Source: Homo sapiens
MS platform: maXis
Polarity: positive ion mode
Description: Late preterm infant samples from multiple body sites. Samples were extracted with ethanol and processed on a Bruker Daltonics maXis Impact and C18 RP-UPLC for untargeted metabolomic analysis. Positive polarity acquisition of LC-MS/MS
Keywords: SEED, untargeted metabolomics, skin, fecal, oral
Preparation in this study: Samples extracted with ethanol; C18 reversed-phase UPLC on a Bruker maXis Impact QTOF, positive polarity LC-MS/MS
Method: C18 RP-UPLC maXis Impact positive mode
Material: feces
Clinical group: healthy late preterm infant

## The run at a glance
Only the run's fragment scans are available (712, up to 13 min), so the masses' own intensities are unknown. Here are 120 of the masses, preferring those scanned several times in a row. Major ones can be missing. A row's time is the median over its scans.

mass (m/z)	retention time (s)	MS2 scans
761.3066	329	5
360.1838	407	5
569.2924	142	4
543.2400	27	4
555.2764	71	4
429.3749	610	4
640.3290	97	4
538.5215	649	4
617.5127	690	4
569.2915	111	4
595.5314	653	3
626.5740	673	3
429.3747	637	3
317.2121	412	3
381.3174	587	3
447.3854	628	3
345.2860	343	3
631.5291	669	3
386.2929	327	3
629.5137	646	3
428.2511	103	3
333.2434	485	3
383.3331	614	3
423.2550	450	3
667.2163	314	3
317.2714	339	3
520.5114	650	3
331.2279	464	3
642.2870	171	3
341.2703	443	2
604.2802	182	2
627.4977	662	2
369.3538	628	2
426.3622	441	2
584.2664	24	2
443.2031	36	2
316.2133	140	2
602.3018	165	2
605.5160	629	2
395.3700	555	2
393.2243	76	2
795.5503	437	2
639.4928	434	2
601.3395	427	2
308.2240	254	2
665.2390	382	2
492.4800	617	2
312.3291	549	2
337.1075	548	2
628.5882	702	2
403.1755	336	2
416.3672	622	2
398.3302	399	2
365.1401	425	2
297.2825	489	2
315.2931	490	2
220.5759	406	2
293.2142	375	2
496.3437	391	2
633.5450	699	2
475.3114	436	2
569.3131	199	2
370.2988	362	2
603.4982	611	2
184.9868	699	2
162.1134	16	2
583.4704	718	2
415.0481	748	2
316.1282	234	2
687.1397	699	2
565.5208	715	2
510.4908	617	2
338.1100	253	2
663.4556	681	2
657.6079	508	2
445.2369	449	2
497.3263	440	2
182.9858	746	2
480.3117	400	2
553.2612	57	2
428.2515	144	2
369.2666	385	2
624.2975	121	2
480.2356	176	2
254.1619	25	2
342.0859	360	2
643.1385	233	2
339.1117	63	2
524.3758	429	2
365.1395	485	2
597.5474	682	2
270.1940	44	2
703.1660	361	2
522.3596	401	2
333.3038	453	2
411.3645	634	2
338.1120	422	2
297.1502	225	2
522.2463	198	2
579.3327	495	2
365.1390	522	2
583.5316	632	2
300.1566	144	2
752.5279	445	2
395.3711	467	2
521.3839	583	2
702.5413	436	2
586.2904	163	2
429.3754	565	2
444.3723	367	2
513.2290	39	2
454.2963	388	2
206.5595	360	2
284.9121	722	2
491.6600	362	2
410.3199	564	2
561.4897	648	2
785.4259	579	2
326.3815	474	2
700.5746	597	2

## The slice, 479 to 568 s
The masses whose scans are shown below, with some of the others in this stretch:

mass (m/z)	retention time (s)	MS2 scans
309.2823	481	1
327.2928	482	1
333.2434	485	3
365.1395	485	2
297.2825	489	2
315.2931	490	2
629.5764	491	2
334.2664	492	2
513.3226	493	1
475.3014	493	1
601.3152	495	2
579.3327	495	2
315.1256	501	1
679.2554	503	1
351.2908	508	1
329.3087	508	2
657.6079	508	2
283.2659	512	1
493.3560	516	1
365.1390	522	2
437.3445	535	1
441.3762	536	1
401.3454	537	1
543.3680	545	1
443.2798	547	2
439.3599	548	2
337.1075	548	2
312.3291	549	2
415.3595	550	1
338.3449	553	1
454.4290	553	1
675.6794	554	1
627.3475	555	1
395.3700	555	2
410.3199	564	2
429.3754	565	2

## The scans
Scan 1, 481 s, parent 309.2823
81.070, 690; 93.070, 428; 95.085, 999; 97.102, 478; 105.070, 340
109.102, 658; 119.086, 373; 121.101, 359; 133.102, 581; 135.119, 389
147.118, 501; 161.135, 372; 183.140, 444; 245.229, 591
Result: C20H37O2+; most likely C20H36O2 as [M+H]+. No structure assigned.
Annotated peaks: m/z 81.070 C6H9+; m/z 93.070 C7H9+; m/z 95.085 C7H11+; m/z 97.102 C7H13+; m/z 105.070 C8H9+; m/z 109.102 C8H13+; m/z 119.086 C9H11+; m/z 121.101 C9H13+; m/z 133.102 C10H13+; m/z 135.119 C10H15+; m/z 147.118 C11H15+; m/z 183.140 C11H19O2+; m/z 245.229 C18H29+

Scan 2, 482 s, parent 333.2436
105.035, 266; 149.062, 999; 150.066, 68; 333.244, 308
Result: Ion formula probably C21H33O3+.
Annotated peaks: m/z 105.035 C7H5O+; m/z 149.062 C9H9O2+; m/z 333.244 precursor

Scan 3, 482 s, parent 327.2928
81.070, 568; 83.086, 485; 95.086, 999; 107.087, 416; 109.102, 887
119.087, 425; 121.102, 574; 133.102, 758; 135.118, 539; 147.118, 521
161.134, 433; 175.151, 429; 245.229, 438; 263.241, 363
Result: C20H39O3+; most likely C20H38O3 as [M+H]+. No structure assigned. A better scan would help confirm this.
Annotated peaks: m/z 81.070 C6H9+; m/z 83.086 C6H11+; m/z 95.086 C7H11+; m/z 107.087 C8H11+; m/z 109.102 C8H13+; m/z 119.087 C9H11+; m/z 121.102 C9H13+; m/z 133.102 C10H13+; m/z 135.118 C10H15+; m/z 147.118 C11H15+; m/z 161.134 C12H17+; m/z 175.151 C13H19+; m/z 245.229 C18H29+; m/z 263.241 C18H31O+
Chance of each structure for C20H38O3 [M+H]+: 12% ethyl 8-(3-octyloxiran-2-yl)octanoate, CCCCCCCCC1OC1CCCCCCCC(=O)OCC; 88% something else

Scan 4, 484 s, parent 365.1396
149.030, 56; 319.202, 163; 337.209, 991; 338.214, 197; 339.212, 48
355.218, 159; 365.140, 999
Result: Ion formula probably C20H22NaO5+. A better scan would help confirm this. Some main peaks are unassigned, so the spectrum may be mixed.

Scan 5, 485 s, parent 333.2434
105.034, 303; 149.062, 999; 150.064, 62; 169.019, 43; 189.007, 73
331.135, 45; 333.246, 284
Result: Ion formula probably C21H33O3+.
Annotated peaks: m/z 105.034 C7H5O+; m/z 149.062 C9H9O2+; m/z 333.246 precursor

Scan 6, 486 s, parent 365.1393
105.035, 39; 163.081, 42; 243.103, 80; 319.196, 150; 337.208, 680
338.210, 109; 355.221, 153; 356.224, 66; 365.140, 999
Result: Ion formula C20H22NaO5+; adduct and structure open. A better scan would help confirm this. Some main peaks are unassigned, so the spectrum may be mixed.

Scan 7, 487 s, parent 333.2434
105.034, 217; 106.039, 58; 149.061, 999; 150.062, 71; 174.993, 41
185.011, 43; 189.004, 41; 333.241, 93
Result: Ion formula probably C21H33O3+.
Annotated peaks: m/z 105.034 C7H5O+; m/z 149.061 C9H9O2+; m/z 333.241 precursor

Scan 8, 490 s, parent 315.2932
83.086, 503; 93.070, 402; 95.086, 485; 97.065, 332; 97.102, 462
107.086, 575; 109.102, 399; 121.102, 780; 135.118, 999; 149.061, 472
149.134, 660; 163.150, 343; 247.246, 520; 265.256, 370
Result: Ion formula probably C19H39O3+. Another ion of the same compound would help confirm this.
Annotated peaks: m/z 83.086 C6H11+; m/z 93.070 C7H9+; m/z 95.086 C7H11+; m/z 97.065 C6H9O+; m/z 97.102 C7H13+; m/z 107.086 C8H11+; m/z 109.102 C8H13+; m/z 121.102 C9H13+; m/z 135.118 C10H15+; m/z 149.134 C11H17+; m/z 163.150 C12H19+; m/z 247.246 C18H31+; m/z 265.256 C18H33O+

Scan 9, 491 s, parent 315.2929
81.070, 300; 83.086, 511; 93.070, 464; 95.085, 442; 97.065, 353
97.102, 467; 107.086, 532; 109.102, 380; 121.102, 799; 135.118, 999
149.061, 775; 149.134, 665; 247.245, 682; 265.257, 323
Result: Ion formula probably C19H39O3+. Another ion of the same compound would help confirm this.
Annotated peaks: m/z 81.070 C6H9+; m/z 83.086 C6H11+; m/z 93.070 C7H9+; m/z 95.085 C7H11+; m/z 97.065 C6H9O+; m/z 97.102 C7H13+; m/z 107.086 C8H11+; m/z 109.102 C8H13+; m/z 121.102 C9H13+; m/z 135.118 C10H15+; m/z 149.134 C11H17+; m/z 247.245 C18H31+; m/z 265.257 C18H33O+

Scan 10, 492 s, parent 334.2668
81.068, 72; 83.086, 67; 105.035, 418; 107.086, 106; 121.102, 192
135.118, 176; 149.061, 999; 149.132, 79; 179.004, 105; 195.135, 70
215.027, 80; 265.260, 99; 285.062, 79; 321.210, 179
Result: Low-mass fragments fit 121.102 C9H13+, 107.086 C8H11+, 83.086 C6H11+.

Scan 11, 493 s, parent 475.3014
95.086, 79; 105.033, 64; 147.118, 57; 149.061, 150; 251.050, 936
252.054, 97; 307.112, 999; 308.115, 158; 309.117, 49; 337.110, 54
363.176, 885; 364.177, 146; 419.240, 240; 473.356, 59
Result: C28H44O4P+; most likely C28H43O4P as [M+H]+. No structure assigned.
Annotated peaks: m/z 95.086 C7H11+; m/z 105.033 C7H5O+; m/z 147.118 C11H15+; m/z 307.112 C16H20O4P+; m/z 363.176 C20H28O4P+; m/z 419.240 C24H36O4P+ (C4H8 lost)

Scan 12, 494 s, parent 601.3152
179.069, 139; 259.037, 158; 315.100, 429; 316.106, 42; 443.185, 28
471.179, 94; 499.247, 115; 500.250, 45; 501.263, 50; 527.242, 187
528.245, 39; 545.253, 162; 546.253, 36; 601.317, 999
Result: C28H51NaO10P+; most likely C28H51O10P as [M+Na]+. No structure assigned. A better scan would help confirm this.
Annotated peaks: m/z 443.185 C19H33NaO8P+; m/z 471.179 C20H33NaO9P+; m/z 527.242 C24H41NaO9P+ (C4H10O lost); m/z 545.253 C24H43NaO10P+ (C4H8 lost); m/z 601.317 precursor

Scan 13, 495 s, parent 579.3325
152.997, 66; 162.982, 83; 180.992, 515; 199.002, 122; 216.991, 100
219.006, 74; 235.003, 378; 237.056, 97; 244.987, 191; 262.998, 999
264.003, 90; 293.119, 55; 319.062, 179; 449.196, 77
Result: Appears at about the same time as scan 12, and together they fit one molecule, C28H51O10P, as [M+Na]+ there and [M+H]+ here. That would make the ion C28H52O10P+.

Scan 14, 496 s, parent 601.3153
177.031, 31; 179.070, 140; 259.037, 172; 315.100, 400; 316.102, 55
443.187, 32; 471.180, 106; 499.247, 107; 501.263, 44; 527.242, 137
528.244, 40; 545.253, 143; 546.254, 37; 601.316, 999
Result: C28H51NaO10P+; most likely C28H51O10P as [M+Na]+. No structure assigned. A better scan would help confirm this.
Annotated peaks: m/z 471.180 C20H33NaO9P+; m/z 527.242 C24H41NaO9P+ (C4H10O lost); m/z 545.253 C24H43NaO10P+ (C4H8 lost); m/z 601.316 precursor

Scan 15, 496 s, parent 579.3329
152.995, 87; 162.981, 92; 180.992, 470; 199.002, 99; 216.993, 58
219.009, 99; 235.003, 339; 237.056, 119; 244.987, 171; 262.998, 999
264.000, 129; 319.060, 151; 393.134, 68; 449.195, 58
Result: Comes out with scan 12, and the two masses fit one molecule, C28H51O10P, as [M+Na]+ there and [M+H]+ here. That would make the ion C28H52O10P+.

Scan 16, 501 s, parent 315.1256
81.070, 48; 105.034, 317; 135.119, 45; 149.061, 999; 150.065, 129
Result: [M+H]+ of C18H18O5; probably Diethylene glycol dibenzoate, O=C(OCCOCCOC(=O)c1ccccc1)c1ccccc1 or a near isomer.
Annotated peaks: m/z 81.070 C6H9+; m/z 105.034 C7H5O+; m/z 135.119 C10H15+; m/z 149.061 C9H9O2+
Chance of each structure for C18H18O5 [M+H]+: 42% Diethylene glycol dibenzoate, O=C(OCCOCCOC(=O)c1ccccc1)c1ccccc1; 58% something else

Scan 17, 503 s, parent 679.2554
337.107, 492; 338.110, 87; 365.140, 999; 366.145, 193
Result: Formula candidates: C40H39O10+ 0.16.

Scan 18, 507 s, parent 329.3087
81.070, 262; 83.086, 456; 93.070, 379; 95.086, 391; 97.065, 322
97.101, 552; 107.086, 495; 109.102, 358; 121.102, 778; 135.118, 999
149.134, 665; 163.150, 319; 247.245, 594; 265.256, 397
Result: C20H41O3+; most likely C20H40O3 as [M+H]+. No structure assigned.
Annotated peaks: m/z 81.070 C6H9+; m/z 83.086 C6H11+; m/z 93.070 C7H9+; m/z 95.086 C7H11+; m/z 97.065 C6H9O+; m/z 97.101 C7H13+; m/z 107.086 C8H11+; m/z 109.102 C8H13+; m/z 121.102 C9H13+; m/z 135.118 C10H15+; m/z 149.134 C11H17+; m/z 163.150 C12H19+; m/z 247.245 C18H31+; m/z 265.256 C18H33O+
Chance of each structure for C20H40O3 [M+H]+: 7% ethyl 18-hydroxyoctadecanoate, CCOC(=O)CCCCCCCCCCCCCCCCCO; 5% ethyl 12-hydroxyoctadecanoate, CCCCCCC(O)CCCCCCCCCCC(=O)OCC; 3% ethyl 10-hydroxyoctadecanoate, CCCCCCCCC(O)CCCCCCCCC(=O)OCC; 3% ethyl 9-hydroxyoctadecanoate, CCCCCCCCCC(O)CCCCCCCC(=O)OCC; 82% something else

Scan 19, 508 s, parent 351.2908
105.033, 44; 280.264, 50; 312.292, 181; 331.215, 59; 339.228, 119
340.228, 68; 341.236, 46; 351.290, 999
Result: Elutes with scan 18, and together they fit one molecule, C20H40O3, as [M+H]+ there and [M+Na]+ here. So this ion is probably C20H40NaO3+.

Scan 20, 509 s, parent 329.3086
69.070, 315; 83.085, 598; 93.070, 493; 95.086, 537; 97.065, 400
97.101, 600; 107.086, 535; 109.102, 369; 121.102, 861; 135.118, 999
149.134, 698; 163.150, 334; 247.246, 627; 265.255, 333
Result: C20H41O3+; most likely C20H40O3 as [M+H]+. No structure assigned.
Annotated peaks: m/z 69.070 C5H9+; m/z 83.085 C6H11+; m/z 93.070 C7H9+; m/z 95.086 C7H11+; m/z 97.065 C6H9O+; m/z 97.101 C7H13+; m/z 107.086 C8H11+; m/z 109.102 C8H13+; m/z 121.102 C9H13+; m/z 135.118 C10H15+; m/z 149.134 C11H17+; m/z 163.150 C12H19+; m/z 247.246 C18H31+; m/z 265.255 C18H33O+
Chance of each structure for C20H40O3 [M+H]+: 7% ethyl 18-hydroxyoctadecanoate, CCOC(=O)CCCCCCCCCCCCCCCCCO; 5% ethyl 12-hydroxyoctadecanoate, CCCCCCC(O)CCCCCCCCCCC(=O)OCC; 3% ethyl 10-hydroxyoctadecanoate, CCCCCCCCC(O)CCCCCCCCC(=O)OCC; 3% ethyl 9-hydroxyoctadecanoate, CCCCCCCCCC(O)CCCCCCCC(=O)OCC; 82% something else

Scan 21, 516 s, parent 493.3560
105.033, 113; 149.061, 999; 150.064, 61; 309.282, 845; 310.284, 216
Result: C29H49O6+; most likely C29H48O6 as [M+H]+. No structure assigned. A better scan would help confirm this.
Annotated peaks: m/z 105.033 C7H5O+; m/z 149.061 C9H9O2+; m/z 309.282 C20H37O2+
Chance of each structure for C29H48O6 [M+H]+: 18% CCCCCCC(O)CCCCCCCCCCC(=O)OCCOCCOC(=O)c1ccccc1 (in silico); 82% something else

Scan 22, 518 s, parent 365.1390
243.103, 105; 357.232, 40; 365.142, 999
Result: Ion formula probably C20H22NaO5+. A better scan would help confirm this.
Annotated peaks: m/z 243.103 C15H15O3+; m/z 365.142 precursor

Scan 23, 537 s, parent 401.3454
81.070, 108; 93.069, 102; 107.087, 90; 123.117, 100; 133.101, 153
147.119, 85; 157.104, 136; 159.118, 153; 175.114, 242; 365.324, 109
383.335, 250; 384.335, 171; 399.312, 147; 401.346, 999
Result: Tentatively 7-Oxocholesterol, CC(C)CCCC(C)C1CCC2C3C(=O)C=C4CC(O)CCC4(C)C3CCC12C or a related isomer (C27H44O2, [M+H]+).
Annotated peaks: m/z 81.070 C6H9+; m/z 93.069 C7H9+; m/z 107.087 C8H11+; m/z 123.117 C9H15+; m/z 133.101 C10H13+; m/z 147.119 C11H15+; m/z 159.118 C12H15+; m/z 175.114 C12H15O+; m/z 365.324 C27H41+ (2 H2O lost); m/z 383.335 C27H43O+ (H2O lost); m/z 401.346 precursor
Chance of each structure for C27H44O2 [M+H]+: 35% 7-Oxocholesterol, CC(C)CCCC(C)C1CCC2C3C(=O)C=C4CC(O)CCC4(C)C3CCC12C; 11% CC(C)CCCC(C)C1CCC2C3C=CC45OC4C(O)CCC5(C)C3CCC12C; 6% CC(C)CCCC(C)C1CCC2C3C(O)CC4=CCC(=O)CC4(C)C3CCC12C; 6% alfacalcidol, C=C1C(=CC=C2CCCC3(C)C2CCC3C(C)CCCC(C)C)CC(O)CC1O; 6% CC(C)CCCC(C)C1CCC2C3C(=O)C=C4CCCC(O)C4(C)C3CCC12C; 36% something else

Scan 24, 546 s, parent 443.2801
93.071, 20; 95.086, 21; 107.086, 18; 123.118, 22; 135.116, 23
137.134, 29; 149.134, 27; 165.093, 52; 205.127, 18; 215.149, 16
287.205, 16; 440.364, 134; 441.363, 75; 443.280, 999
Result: Low-mass fragments fit 149.134 C11H17+, 137.134 C10H17+, 123.118 C9H15+, 93.071 C7H9+.

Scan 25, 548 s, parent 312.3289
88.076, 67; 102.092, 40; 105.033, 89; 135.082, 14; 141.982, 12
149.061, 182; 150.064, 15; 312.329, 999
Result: Ion formula C20H42NO+; adduct and structure open. A better scan would help confirm this.

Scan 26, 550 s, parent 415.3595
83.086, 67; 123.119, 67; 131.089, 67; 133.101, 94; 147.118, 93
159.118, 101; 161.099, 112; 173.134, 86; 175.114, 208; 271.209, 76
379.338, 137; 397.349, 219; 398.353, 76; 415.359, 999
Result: C28H47O2+; most likely C28H46O2 as [M+H]+. No structure assigned. A better scan would help confirm this.
Annotated peaks: m/z 83.086 C6H11+; m/z 133.101 C10H13+; m/z 147.118 C11H15+; m/z 159.118 C12H15+; m/z 173.134 C13H17+; m/z 175.114 C12H15O+; m/z 271.209 C19H27O+; m/z 379.338 C28H43+ (2 H2O lost); m/z 397.349 C28H45O+ (H2O lost); m/z 415.359 precursor
Chance of each structure for C28H46O2 [M+H]+: 21% CC(C)C(C)CCC(C)C1CCC2C3C(C=O)=C4CC(O)CCC4(C)C3CCC12C; 20% C=C1C(=CC=C2CCCC3(C)C2CCC3C(C)CCC(C)C(C)C)CC(O)CC1O; 5% CCC(CCCC1CCC2C3C(=O)C=C4CC(O)CCC4(C)C3CCC12C)C(C)C; 4% CC(CCCC(C)(C)C)C1CCC2C3C(=O)C=C4CC(O)CCC4(C)C3CCC12C; 3% 7-Ketocampesterol, CC(C)C(C)CCC(C)C1CCC2C3C(=O)C=C4CC(O)CCC4(C)C3CCC12C; 47% something else

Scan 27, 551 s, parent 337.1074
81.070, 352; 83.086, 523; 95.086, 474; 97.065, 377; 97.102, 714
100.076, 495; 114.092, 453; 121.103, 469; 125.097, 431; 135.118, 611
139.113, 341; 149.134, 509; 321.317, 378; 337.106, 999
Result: Ion formula probably C18H18NaO5+. A better scan would help confirm this.

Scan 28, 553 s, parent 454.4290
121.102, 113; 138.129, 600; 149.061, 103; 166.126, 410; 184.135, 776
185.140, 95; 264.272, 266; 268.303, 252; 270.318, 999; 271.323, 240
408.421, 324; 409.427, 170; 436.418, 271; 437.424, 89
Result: Tentatively 10-(octadecylamino)-10-oxodecanoic acid, CCCCCCCCCCCCCCCCCCNC(=O)CCCCCCCCC(=O)O or a related isomer (C28H55NO3, [M+H]+).
Annotated peaks: m/z 121.102 C9H13+; m/z 138.129 C9H16N+; m/z 184.135 C10H18NO2+; m/z 264.272 C18H34N+; m/z 268.303 C18H38N+; m/z 270.318 C18H40N+; m/z 408.421 C27H54NO+ (CH2O2 lost); m/z 436.418 C28H54NO2+ (H2O lost)

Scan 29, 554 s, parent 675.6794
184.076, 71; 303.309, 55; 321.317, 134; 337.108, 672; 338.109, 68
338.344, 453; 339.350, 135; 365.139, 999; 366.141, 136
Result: Ion formula C44H87N2O2+; adduct and structure open.

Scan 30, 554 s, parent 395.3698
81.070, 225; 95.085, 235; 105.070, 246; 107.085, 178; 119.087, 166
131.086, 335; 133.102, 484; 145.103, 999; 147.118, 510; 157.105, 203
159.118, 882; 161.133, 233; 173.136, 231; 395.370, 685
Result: C29H47+; most likely C29H50O2 as [M+H-2H2O]+. No structure assigned.
Annotated peaks: m/z 81.070 C6H9+; m/z 95.085 C7H11+; m/z 105.070 C8H9+; m/z 107.085 C8H11+; m/z 119.087 C9H11+; m/z 131.086 C10H11+; m/z 133.102 C10H13+; m/z 145.103 C11H13+; m/z 147.118 C11H15+; m/z 159.118 C12H15+; m/z 161.133 C12H17+; m/z 395.370 precursor

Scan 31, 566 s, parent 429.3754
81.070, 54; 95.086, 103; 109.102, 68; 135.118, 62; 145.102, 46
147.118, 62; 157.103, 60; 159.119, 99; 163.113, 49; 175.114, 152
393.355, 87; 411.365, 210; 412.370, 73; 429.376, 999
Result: Tentatively CCC(CCC(C)C1CCC2C3C(=O)C=C4CC(O)CCC4(C)C3CCC12C)C(C)C or a related isomer (C29H48O2, [M+H]+).
Annotated peaks: m/z 81.070 C6H9+; m/z 95.086 C7H11+; m/z 109.102 C8H13+; m/z 135.118 C10H15+; m/z 145.102 C11H13+; m/z 147.118 C11H15+; m/z 157.103 C12H13+; m/z 159.119 C12H15+; m/z 163.113 C11H15O+; m/z 175.114 C12H15O+; m/z 393.355 C29H45+ (2 H2O lost); m/z 411.365 C29H47O+ (H2O lost); m/z 429.376 precursor
Chance of each structure for C29H48O2 [M+H]+: 24% CCC(CCC(C)C1CCC2C3C(=O)C=C4CC(O)CCC4(C)C3CCC12C)C(C)C; 10% 6alpha-hydroxystigmast-4-en-3-one, CCC(CCC(C)C1CCC2C3CC(O)C4=CC(=O)CCC4(C)C3CCC12C)C(C)C; 5% CCC(CCC(C)C1CCC2C3C(C=O)=C4CC(O)CCC4(C)C3CCC12C)C(C)C; 61% something else

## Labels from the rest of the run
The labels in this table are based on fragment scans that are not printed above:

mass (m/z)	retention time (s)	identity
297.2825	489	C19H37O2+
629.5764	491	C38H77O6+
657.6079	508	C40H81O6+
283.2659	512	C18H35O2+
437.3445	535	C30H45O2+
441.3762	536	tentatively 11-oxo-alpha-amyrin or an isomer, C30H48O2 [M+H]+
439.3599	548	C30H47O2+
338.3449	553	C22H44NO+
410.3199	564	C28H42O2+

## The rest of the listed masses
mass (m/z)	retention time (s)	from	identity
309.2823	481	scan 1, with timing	probably [M+H-H2O]+ of the molecule that gives 327.2928 (C20H38O3)
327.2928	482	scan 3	probably C20H38O3 [M+H]+
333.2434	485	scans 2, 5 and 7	tentatively C21H33O3+
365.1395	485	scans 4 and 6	tentatively C20H22NaO5+ (the spectrum may be mixed)
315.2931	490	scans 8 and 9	tentatively C19H39O3+
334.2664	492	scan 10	unknown
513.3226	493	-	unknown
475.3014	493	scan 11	probably C28H43O4P [M+H]+
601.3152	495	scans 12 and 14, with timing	probably [M+Na]+ of the molecule that gives 579.3327 (C28H51O10P)
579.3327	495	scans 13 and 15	probably C28H51O10P [M+H]+
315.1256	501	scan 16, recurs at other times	likely Diethylene glycol dibenzoate or an isomer, C18H18O5 [M+H]+, usually a lab contaminant (perhaps background, or a peak's tail)
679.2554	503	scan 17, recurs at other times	unknown (perhaps background, or a peak's tail)
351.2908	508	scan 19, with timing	probably [M+Na]+ of the molecule that gives 329.3087 (C20H40O3)
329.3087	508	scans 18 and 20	probably C20H40O3 [M+H]+
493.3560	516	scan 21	probably C29H48O6 [M+H]+
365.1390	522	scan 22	tentatively C20H22NaO5+
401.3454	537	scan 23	tentatively 7-Oxocholesterol or an isomer, C27H44O2 [M+H]+
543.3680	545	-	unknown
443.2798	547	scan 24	unknown
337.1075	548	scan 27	tentatively C18H18NaO5+
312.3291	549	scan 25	probably C20H42NO+
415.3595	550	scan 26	probably C28H46O2 [M+H]+
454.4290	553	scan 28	tentatively 10-(octadecylamino)-10-oxodecanoic acid or an isomer, C28H55NO3 [M+H]+, usually a lab contaminant
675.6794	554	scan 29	probably C44H87N2O2+
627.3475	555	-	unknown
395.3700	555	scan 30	probably C29H50O2 [M+H-2H2O]+
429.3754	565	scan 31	tentatively CCC(CCC(C)C1CCC2C3C(=O)C=C4CC(O)CCC4(C)C3CCC12C)C(C)C or an isomer, C29H48O2 [M+H]+

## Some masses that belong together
- At 482 s, 2 masses probably come from one molecule, C20H38O3: 327.2928 [M+H]+ and 309.2823 [M+H-H2O]+.
- At 495 s, 2 masses probably come from one molecule, C28H51O10P: 579.3327 [M+H]+ and 601.3152 [M+Na]+.
- At 508 s, 2 masses probably come from one molecule, C20H40O3: 329.3087 [M+H]+ and 351.2908 [M+Na]+.